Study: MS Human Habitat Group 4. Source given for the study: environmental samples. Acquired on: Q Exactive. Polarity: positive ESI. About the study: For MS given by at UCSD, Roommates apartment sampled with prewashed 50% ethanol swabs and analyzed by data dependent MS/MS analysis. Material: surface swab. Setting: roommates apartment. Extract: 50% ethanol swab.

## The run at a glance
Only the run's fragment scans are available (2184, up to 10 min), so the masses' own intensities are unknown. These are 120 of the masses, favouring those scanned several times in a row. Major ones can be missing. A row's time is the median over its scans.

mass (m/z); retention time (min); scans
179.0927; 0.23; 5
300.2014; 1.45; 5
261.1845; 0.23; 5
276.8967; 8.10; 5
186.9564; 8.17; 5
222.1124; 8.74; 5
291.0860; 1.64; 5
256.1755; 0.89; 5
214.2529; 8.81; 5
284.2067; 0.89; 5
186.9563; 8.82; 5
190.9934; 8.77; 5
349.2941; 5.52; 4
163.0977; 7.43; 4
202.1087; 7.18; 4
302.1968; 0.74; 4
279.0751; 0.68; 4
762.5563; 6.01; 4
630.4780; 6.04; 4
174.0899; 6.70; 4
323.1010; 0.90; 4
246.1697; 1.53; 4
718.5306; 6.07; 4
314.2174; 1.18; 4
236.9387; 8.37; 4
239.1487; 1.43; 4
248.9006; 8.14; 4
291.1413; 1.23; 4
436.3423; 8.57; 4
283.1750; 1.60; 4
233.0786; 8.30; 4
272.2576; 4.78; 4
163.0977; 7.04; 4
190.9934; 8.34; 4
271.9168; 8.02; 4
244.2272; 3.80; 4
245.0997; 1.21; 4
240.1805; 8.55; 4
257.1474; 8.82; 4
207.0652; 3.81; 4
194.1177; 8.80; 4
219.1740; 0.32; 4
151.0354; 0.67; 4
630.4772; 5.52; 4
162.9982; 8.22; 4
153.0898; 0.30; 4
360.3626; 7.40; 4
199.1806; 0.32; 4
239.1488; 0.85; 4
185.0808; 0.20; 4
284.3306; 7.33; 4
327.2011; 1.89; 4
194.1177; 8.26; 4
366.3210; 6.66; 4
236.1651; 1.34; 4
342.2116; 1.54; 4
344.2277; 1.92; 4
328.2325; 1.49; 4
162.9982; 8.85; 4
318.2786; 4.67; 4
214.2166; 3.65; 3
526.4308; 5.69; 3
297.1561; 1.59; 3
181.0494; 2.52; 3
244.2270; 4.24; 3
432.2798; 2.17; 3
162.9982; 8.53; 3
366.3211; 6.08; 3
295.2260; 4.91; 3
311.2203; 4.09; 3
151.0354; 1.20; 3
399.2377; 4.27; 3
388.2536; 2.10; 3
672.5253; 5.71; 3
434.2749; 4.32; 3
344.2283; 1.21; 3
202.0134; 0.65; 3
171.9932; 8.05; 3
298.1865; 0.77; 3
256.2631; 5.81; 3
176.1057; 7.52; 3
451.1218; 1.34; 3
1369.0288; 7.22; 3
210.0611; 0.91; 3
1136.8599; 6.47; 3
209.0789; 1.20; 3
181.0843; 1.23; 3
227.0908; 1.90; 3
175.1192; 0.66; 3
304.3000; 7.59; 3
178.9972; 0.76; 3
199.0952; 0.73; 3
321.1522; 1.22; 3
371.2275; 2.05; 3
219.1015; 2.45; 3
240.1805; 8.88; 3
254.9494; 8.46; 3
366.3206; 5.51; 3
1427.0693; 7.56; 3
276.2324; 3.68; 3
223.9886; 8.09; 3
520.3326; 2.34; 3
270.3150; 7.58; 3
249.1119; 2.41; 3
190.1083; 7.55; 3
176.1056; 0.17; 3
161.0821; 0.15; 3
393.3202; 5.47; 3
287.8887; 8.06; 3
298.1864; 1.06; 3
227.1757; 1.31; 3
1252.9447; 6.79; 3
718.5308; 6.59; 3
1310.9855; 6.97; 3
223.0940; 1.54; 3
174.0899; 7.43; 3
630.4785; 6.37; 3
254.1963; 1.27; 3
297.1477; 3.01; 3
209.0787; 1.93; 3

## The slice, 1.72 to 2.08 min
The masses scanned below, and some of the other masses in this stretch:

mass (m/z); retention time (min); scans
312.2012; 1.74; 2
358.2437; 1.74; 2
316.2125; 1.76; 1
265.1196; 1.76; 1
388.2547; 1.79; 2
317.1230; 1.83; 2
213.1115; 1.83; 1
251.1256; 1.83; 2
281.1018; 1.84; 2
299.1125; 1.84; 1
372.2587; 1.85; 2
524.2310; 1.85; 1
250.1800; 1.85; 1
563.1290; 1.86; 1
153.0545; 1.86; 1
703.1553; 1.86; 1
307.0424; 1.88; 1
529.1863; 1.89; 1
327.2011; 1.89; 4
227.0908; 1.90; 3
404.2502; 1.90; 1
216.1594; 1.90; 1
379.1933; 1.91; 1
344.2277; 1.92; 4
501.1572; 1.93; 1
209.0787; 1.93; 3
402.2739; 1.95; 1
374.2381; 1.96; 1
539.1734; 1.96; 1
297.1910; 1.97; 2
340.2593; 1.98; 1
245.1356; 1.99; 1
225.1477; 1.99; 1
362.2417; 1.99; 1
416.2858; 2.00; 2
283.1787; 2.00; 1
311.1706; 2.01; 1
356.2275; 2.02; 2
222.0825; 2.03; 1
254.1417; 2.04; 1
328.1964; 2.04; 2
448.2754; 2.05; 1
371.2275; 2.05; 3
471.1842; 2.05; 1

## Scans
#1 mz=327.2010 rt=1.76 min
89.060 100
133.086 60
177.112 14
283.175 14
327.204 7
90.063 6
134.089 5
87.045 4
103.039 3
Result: Ion formula C14H31O8+; adduct and structure open. (p = 1.00). Class: Organooxygen compounds.
Peaks:
- m/z 89.060 C4H9O2+
- m/z 177.112 C8H17O4+
- m/z 283.175 C12H27O7+ (C2H4O lost)
- m/z 327.204 C14H31O8+ precursor

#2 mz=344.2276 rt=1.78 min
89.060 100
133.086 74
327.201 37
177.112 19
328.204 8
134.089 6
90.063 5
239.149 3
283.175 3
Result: [M+NH4]+ of C14H30O8: heptaethylene glycol, OCCOCCOCCOCCOCCOCCOCCO. (p = 0.96). Class: Organooxygen compounds.
Ranked candidates for C14H30O8 [M+NH4]+:
- heptaethylene glycol, OCCOCCOCCOCCOCCOCCOCCO 0.96
- not listed 0.04
Peaks:
- m/z 89.060 C4H9O2+ (*CCOCCO)
- m/z 177.112 C8H17O4+ (*CCOCCOCCOCCO)
- m/z 327.201 C14H31O8+ (NH3 lost)

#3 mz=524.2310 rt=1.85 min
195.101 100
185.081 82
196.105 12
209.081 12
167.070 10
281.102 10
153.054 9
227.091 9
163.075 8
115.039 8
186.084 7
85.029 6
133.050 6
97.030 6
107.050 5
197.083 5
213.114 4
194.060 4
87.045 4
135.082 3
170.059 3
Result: Ion C22H38NO13+, likely [M+NH4]+ of C22H34O13; structure open. (p = 0.99).
Peaks:
- m/z 85.029 C4H5O2+
- m/z 115.039 C5H7O3+
- m/z 133.050 C5H9O4+
- m/z 153.054 C8H9O3+
- m/z 163.075 C10H11O2+
- m/z 167.070 C9H11O3+
- m/z 185.081 C9H13O4+
- m/z 194.060 C13H8NO+
- m/z 195.101 C11H15O3+
- m/z 209.081 C11H13O4+
- m/z 227.091 C11H15O5+
- m/z 281.102 C14H17O6+

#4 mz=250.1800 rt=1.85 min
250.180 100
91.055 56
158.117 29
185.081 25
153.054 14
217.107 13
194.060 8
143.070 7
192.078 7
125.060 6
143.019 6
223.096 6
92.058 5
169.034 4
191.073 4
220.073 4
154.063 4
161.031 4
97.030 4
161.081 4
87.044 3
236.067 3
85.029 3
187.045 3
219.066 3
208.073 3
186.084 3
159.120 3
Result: Ion C15H24NO2+, likely [M+H]+ of C15H23NO2; structure open. (p = 0.83).
Peaks:
- m/z 85.029 C4H5O2+
- m/z 87.044 C4H7O2+
- m/z 91.055 C7H7+
- m/z 125.060 C7H9O2+
- m/z 158.117 C8H16NO2+ (C7H8 lost)
- m/z 250.180 C15H24NO2+ precursor

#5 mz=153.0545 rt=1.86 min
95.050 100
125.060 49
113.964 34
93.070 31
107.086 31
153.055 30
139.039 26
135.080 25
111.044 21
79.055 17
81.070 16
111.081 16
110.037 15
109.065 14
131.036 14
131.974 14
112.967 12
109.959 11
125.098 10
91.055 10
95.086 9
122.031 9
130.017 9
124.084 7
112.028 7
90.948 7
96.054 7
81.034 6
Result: Ion C8H9O3+, likely [M+H]+ of C8H8O3; structure open. (p = 0.83).
Peaks:
- m/z 79.055 C6H7+ (C2H2O3 lost)
- m/z 81.034 C5H5O+ (C3H4O2 lost)
- m/z 81.070 C6H9+ (C2O3 lost)
- m/z 91.055 C7H7+ (CH2O3 lost)
- m/z 95.050 C6H7O+ (C2H2O2 lost)
- m/z 109.065 C7H9O+ (CO2 lost)
- m/z 110.037 C6H6O2+•
- m/z 111.044 C6H7O2+ (C2H2O lost)
- m/z 125.060 C7H9O2+ (CO lost)
- m/z 139.039 C7H7O3+ (CH2 lost)
- m/z 153.055 C8H9O3+ precursor

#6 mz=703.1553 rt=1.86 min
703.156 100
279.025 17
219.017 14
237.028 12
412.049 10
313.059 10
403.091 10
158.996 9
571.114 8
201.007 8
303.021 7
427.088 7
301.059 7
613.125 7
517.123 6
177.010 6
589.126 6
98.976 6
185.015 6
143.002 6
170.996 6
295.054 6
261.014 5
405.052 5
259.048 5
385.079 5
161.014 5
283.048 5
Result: Level 4: C29H33ClFN2O15+.
Peaks:
- m/z 143.002 C2H5ClFN2O2+
- m/z 571.114 C24H25ClFN2O11+
- m/z 589.126 C24H27ClFN2O12+
- m/z 703.156 C29H33ClFN2O15+ precursor

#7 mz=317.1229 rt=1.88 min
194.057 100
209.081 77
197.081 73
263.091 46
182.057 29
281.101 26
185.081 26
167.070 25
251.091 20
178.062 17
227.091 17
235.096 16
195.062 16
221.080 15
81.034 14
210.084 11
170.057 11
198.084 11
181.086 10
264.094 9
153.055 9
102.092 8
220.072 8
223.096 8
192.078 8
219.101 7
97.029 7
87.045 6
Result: Ion C14H21O8+, likely [M+H]+ of C14H20O8; structure open. (p = 0.97).
Peaks:
- m/z 81.034 C5H5O+
- m/z 87.045 C4H7O2+
- m/z 97.029 C5H5O2+
- m/z 153.055 C8H9O3+
- m/z 167.070 C9H11O3+
- m/z 170.057 C8H10O4+•
- m/z 178.062 C10H10O3+•
- m/z 181.086 C10H13O3+
- m/z 182.057 C9H10O4+•
- m/z 185.081 C9H13O4+
- m/z 194.057 C10H10O4+•
- m/z 197.081 C10H13O4+
- m/z 209.081 C11H13O4+
- m/z 219.101 C13H15O3+
- m/z 221.080 C12H13O4+
- m/z 223.096 C12H15O4+ (C2H6O4 lost)
- m/z 227.091 C11H15O5+ (C3H6O3 lost)
- m/z 235.096 C13H15O4+
- m/z 251.091 C13H15O5+
- m/z 263.091 C14H15O5+ (3 H2O lost)
- m/z 281.101 C14H17O6+ (2 H2O lost)

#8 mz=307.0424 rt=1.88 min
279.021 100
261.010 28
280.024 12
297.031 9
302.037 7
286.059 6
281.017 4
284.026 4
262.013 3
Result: Likely metal adduct ion. (p = 0.52)

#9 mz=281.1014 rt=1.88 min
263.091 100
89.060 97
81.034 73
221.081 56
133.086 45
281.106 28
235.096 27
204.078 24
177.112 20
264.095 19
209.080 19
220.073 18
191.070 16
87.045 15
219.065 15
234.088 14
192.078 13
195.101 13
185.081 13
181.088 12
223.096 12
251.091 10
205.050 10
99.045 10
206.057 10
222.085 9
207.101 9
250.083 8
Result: Elutes with scan 7, and the two masses fit one molecule, C14H20O8, as [M+H]+ there and [M+H-2H2O]+ here. So this ion is probably C14H17O6+.
Peaks:
- m/z 81.034 C5H5O+
- m/z 87.045 C4H7O2+
- m/z 89.060 C4H9O2+
- m/z 185.081 C9H13O4+ (C5H4O2 lost)
- m/z 191.070 C11H11O3+ (C3H6O3 lost)
- m/z 192.078 C11H12O3+•
- m/z 195.101 C11H15O3+ (C3H2O3 lost)
- m/z 204.078 C12H12O3+•
- m/z 205.050 C11H9O4+ (C3H8O2 lost)
- m/z 207.101 C12H15O3+ (C2H2O3 lost)
- m/z 209.080 C11H13O4+ (C3H4O2 lost)
- m/z 219.065 C12H11O4+ (C2H6O2 lost)
- m/z 220.073 C12H12O4+•
- m/z 221.081 C12H13O4+ (C2H4O2 lost)
- m/z 223.096 C12H15O4+ (C2H2O2 lost)
- m/z 234.088 C13H14O4+•
- m/z 235.096 C13H15O4+ (CH2O2 lost)
- m/z 251.091 C13H15O5+ (CH2O lost)
- m/z 263.091 C14H15O5+ (H2O lost)

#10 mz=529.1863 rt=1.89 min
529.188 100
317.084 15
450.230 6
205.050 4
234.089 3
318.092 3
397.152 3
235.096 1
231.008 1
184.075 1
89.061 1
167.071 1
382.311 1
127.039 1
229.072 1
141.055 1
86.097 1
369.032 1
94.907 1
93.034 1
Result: Comes out with scan 3, and the two masses fit one molecule, C22H34O13, as [M+NH4]+ there and [M+Na]+ here. So this ion is probably C22H34NaO13+.
Peaks:
- m/z 89.061 C4H9O2+
- m/z 127.039 C6H7O3+
- m/z 141.055 C7H9O3+
- m/z 205.050 C11H9O4+
- m/z 234.089 C13H14O4+•
- m/z 235.096 C13H15O4+
- m/z 317.084 C11H18NaO9+
- m/z 529.188 C22H34NaO13+ precursor

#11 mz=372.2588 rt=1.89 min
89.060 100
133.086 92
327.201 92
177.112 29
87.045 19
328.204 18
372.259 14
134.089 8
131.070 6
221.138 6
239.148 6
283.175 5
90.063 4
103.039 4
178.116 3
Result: Ion C16H38NO8+, likely [M+NH4]+ of C16H34O8; structure open. (p = 0.94). Class: Organooxygen compounds.
Ranked candidates for C16H34O8 [M+NH4]+:
- CCOCCOCCOCCOCCOCCOCCOCCO 0.20
- not listed 0.80
Peaks:
- m/z 87.045 C4H7O2+
- m/z 89.060 C4H9O2+
- m/z 131.070 C6H11O3+
- m/z 177.112 C8H17O4+
- m/z 239.148 C10H23O6+
- m/z 283.175 C12H27O7+ (C4H11NO lost)
- m/z 327.201 C14H31O8+ (C2H7N lost)
- m/z 372.259 C16H38NO8+ precursor

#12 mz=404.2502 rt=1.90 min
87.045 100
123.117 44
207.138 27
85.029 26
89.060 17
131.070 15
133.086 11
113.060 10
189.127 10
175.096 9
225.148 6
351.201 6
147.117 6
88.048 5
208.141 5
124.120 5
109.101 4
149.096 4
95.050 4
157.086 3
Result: Tentative composition C16H38NO10+. Another ion of the same compound would help confirm this. (p = 0.54).
Peaks:
- m/z 85.029 C4H5O2+
- m/z 87.045 C4H7O2+
- m/z 89.060 C4H9O2+
- m/z 109.101 C8H13+
- m/z 113.060 C6H9O2+
- m/z 123.117 C9H15+
- m/z 131.070 C6H11O3+
- m/z 147.117 C11H15+
- m/z 175.096 C8H15O4+
- m/z 189.127 C13H17O+
- m/z 207.138 C13H19O2+
- m/z 225.148 C13H21O3+
- m/z 351.201 C16H31O8+ (2 H2O + NH3 lost)

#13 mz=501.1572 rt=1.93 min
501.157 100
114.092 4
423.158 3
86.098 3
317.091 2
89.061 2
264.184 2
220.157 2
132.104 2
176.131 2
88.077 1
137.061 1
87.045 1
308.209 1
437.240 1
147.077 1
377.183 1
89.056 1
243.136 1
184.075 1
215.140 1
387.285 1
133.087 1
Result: By mass alone: 114.092 C6H12NO+.

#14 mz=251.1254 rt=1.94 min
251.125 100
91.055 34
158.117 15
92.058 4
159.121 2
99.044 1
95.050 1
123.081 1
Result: Ion C12H20NaO4+, likely [M+Na]+ of C12H20O4; structure open. (p = 0.95).
Peaks:
- m/z 91.055 C7H7+
- m/z 251.125 C12H20NaO4+ precursor

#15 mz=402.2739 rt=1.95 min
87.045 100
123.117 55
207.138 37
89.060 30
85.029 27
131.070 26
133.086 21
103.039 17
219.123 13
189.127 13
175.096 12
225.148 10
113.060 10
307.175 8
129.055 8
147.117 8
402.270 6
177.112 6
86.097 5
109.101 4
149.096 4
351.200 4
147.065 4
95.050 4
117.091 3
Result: By mass alone: 147.117 C11H15+, 131.070 C6H11O3+, 123.117 C9H15+, 113.060 C6H9O2+, 103.039 C4H7O3+, 89.060 C4H9O2+, 87.045 C4H7O2+, 85.029 C4H5O2+.

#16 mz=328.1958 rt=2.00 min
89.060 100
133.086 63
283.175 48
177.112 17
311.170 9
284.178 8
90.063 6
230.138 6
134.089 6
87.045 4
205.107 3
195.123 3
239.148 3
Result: Ion formula C13H30NO8+; adduct and structure open. Another ion of the same compound would help confirm this. (p = 0.91).
Peaks:
- m/z 89.060 C4H9O2+
- m/z 177.112 C8H17O4+
- m/z 230.138 C11H20NO4+
- m/z 283.175 C12H27O7+ (CH3NO lost)
- m/z 311.170 C13H27O8+ (NH3 lost)

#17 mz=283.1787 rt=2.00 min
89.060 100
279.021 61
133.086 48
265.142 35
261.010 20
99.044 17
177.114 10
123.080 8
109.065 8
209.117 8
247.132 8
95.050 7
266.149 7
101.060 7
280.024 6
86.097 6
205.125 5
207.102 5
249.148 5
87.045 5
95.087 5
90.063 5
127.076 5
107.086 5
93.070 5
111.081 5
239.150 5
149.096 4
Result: By mass alone: 123.080 C8H11O+, 109.065 C7H9O+, 95.050 C6H7O+, 89.060 C4H9O2+, 86.097 C5H12N+.

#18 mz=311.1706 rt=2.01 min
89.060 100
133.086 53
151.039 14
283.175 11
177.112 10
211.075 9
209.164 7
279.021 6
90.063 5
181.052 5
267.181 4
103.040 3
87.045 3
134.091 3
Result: Tentatively O=COCCOCCOCCOCCOCCOCCO (C13H26O8, [M+H]+). (p = 0.66).
Ranked candidates for C13H26O8 [M+H]+:
- O=COCCOCCOCCOCCOCCOCCO 0.66
- not listed 0.34
Peaks:
- m/z 89.060 C4H9O2+
- m/z 151.039 C8H7O3+
- m/z 177.112 C8H17O4+
- m/z 267.181 C12H27O6+ (CO2 lost)
- m/z 283.175 C12H27O7+ (CO lost)

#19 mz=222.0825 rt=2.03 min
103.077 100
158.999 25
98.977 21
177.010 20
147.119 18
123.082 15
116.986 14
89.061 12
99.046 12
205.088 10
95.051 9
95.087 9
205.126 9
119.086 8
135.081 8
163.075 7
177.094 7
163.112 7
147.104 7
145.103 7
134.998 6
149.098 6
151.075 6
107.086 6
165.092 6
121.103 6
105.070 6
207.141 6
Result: Unknown.

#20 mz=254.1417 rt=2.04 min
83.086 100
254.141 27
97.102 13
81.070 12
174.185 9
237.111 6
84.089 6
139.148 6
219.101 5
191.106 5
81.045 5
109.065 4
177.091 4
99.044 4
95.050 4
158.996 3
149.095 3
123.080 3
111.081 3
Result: By mass alone: 174.185 C10H24NO+, 139.148 C10H19+, 97.102 C7H13+, 83.086 C6H11+, 81.070 C6H9+. Formula candidates: C13H21ClN3+, score 0.40; C10H24NO4S+, score 0.36.

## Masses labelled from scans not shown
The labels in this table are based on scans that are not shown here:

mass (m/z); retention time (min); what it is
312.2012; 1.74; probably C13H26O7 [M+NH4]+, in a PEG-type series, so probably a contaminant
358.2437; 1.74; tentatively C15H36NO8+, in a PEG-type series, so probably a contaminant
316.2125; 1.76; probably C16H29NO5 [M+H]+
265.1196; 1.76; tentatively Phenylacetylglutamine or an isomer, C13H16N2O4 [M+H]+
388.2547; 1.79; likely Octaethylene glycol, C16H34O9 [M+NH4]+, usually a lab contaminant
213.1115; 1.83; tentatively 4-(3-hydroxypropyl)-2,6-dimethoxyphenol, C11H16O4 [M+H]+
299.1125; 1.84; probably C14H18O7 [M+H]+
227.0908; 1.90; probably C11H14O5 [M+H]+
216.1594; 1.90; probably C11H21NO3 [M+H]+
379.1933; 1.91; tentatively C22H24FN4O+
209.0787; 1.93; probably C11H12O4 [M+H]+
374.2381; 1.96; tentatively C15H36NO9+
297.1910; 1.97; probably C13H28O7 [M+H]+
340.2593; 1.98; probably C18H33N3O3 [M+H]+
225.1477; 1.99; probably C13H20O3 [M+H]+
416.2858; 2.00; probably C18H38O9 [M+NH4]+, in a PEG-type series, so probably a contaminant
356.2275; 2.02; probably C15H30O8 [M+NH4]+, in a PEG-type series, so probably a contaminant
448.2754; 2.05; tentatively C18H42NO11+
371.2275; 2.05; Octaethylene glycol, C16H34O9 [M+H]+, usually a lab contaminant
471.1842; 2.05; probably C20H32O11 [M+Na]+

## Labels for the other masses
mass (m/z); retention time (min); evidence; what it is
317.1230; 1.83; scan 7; probably C14H20O8 [M+H]+
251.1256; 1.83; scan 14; probably C12H20O4 [M+Na]+
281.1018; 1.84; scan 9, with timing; probably [M+H-2H2O]+ of the molecule that gives 317.1230 (C14H20O8)
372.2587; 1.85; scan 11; probably C16H34O8 [M+NH4]+, in a PEG-type series, so probably a contaminant
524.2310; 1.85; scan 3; probably C22H34O13 [M+NH4]+
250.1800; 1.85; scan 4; probably C15H23NO2 [M+H]+
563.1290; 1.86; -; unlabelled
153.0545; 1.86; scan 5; probably C8H8O3 [M+H]+
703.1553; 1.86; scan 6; C29H33ClFN2O15+
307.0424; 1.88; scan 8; probably a metal adduct ion
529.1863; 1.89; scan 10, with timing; probably [M+Na]+ of the molecule that gives 524.2310 (C22H34O13)
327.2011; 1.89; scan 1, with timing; probably [M+H]+ of the molecule that gives 344.2277 (heptaethylene glycol), usually a lab contaminant
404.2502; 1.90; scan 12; tentatively C16H38NO10+
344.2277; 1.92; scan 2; heptaethylene glycol, C14H30O8 [M+NH4]+, usually a lab contaminant
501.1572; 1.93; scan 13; unlabelled
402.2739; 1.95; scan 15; unlabelled
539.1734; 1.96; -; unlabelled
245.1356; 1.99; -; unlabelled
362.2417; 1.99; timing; probably [M+Na]+ of the molecule that gives 340.2593 (C18H33N3O3)
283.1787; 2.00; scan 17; unlabelled
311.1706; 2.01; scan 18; tentatively O=COCCOCCOCCOCCOCCOCCO, C13H26O8 [M+H]+, usually a lab contaminant
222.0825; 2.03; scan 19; unlabelled
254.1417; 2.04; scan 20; unlabelled
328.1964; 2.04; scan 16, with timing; probably [M+NH4]+ of the molecule that gives 311.1706 (tentatively O=COCCOCCOCCOCCOCCOCCO), usually a lab contaminant

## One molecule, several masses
- At 1.83 min, 2 masses probably come from one molecule, C14H20O8: 317.1230 [M+H]+ and 281.1018 [M+H-2H2O]+.
- At 1.85 min, 2 masses probably come from one molecule, C22H34O13: 524.2310 [M+NH4]+ and 529.1863 [M+Na]+.
- At 1.92 min, 2 masses probably come from one molecule, heptaethylene glycol (C14H30O8), usually a lab contaminant: 344.2277 [M+NH4]+ and 327.2011 [M+H]+.
- At 1.98 min, 2 masses probably come from one molecule, C18H33N3O3: 340.2593 [M+H]+ and 362.2417 [M+Na]+.
- At 2.01 min, 2 masses probably come from one molecule, tentatively O=COCCOCCOCCOCCOCCOCCO (C13H26O8), usually a lab contaminant: 311.1706 [M+H]+ and 328.1964 [M+NH4]+.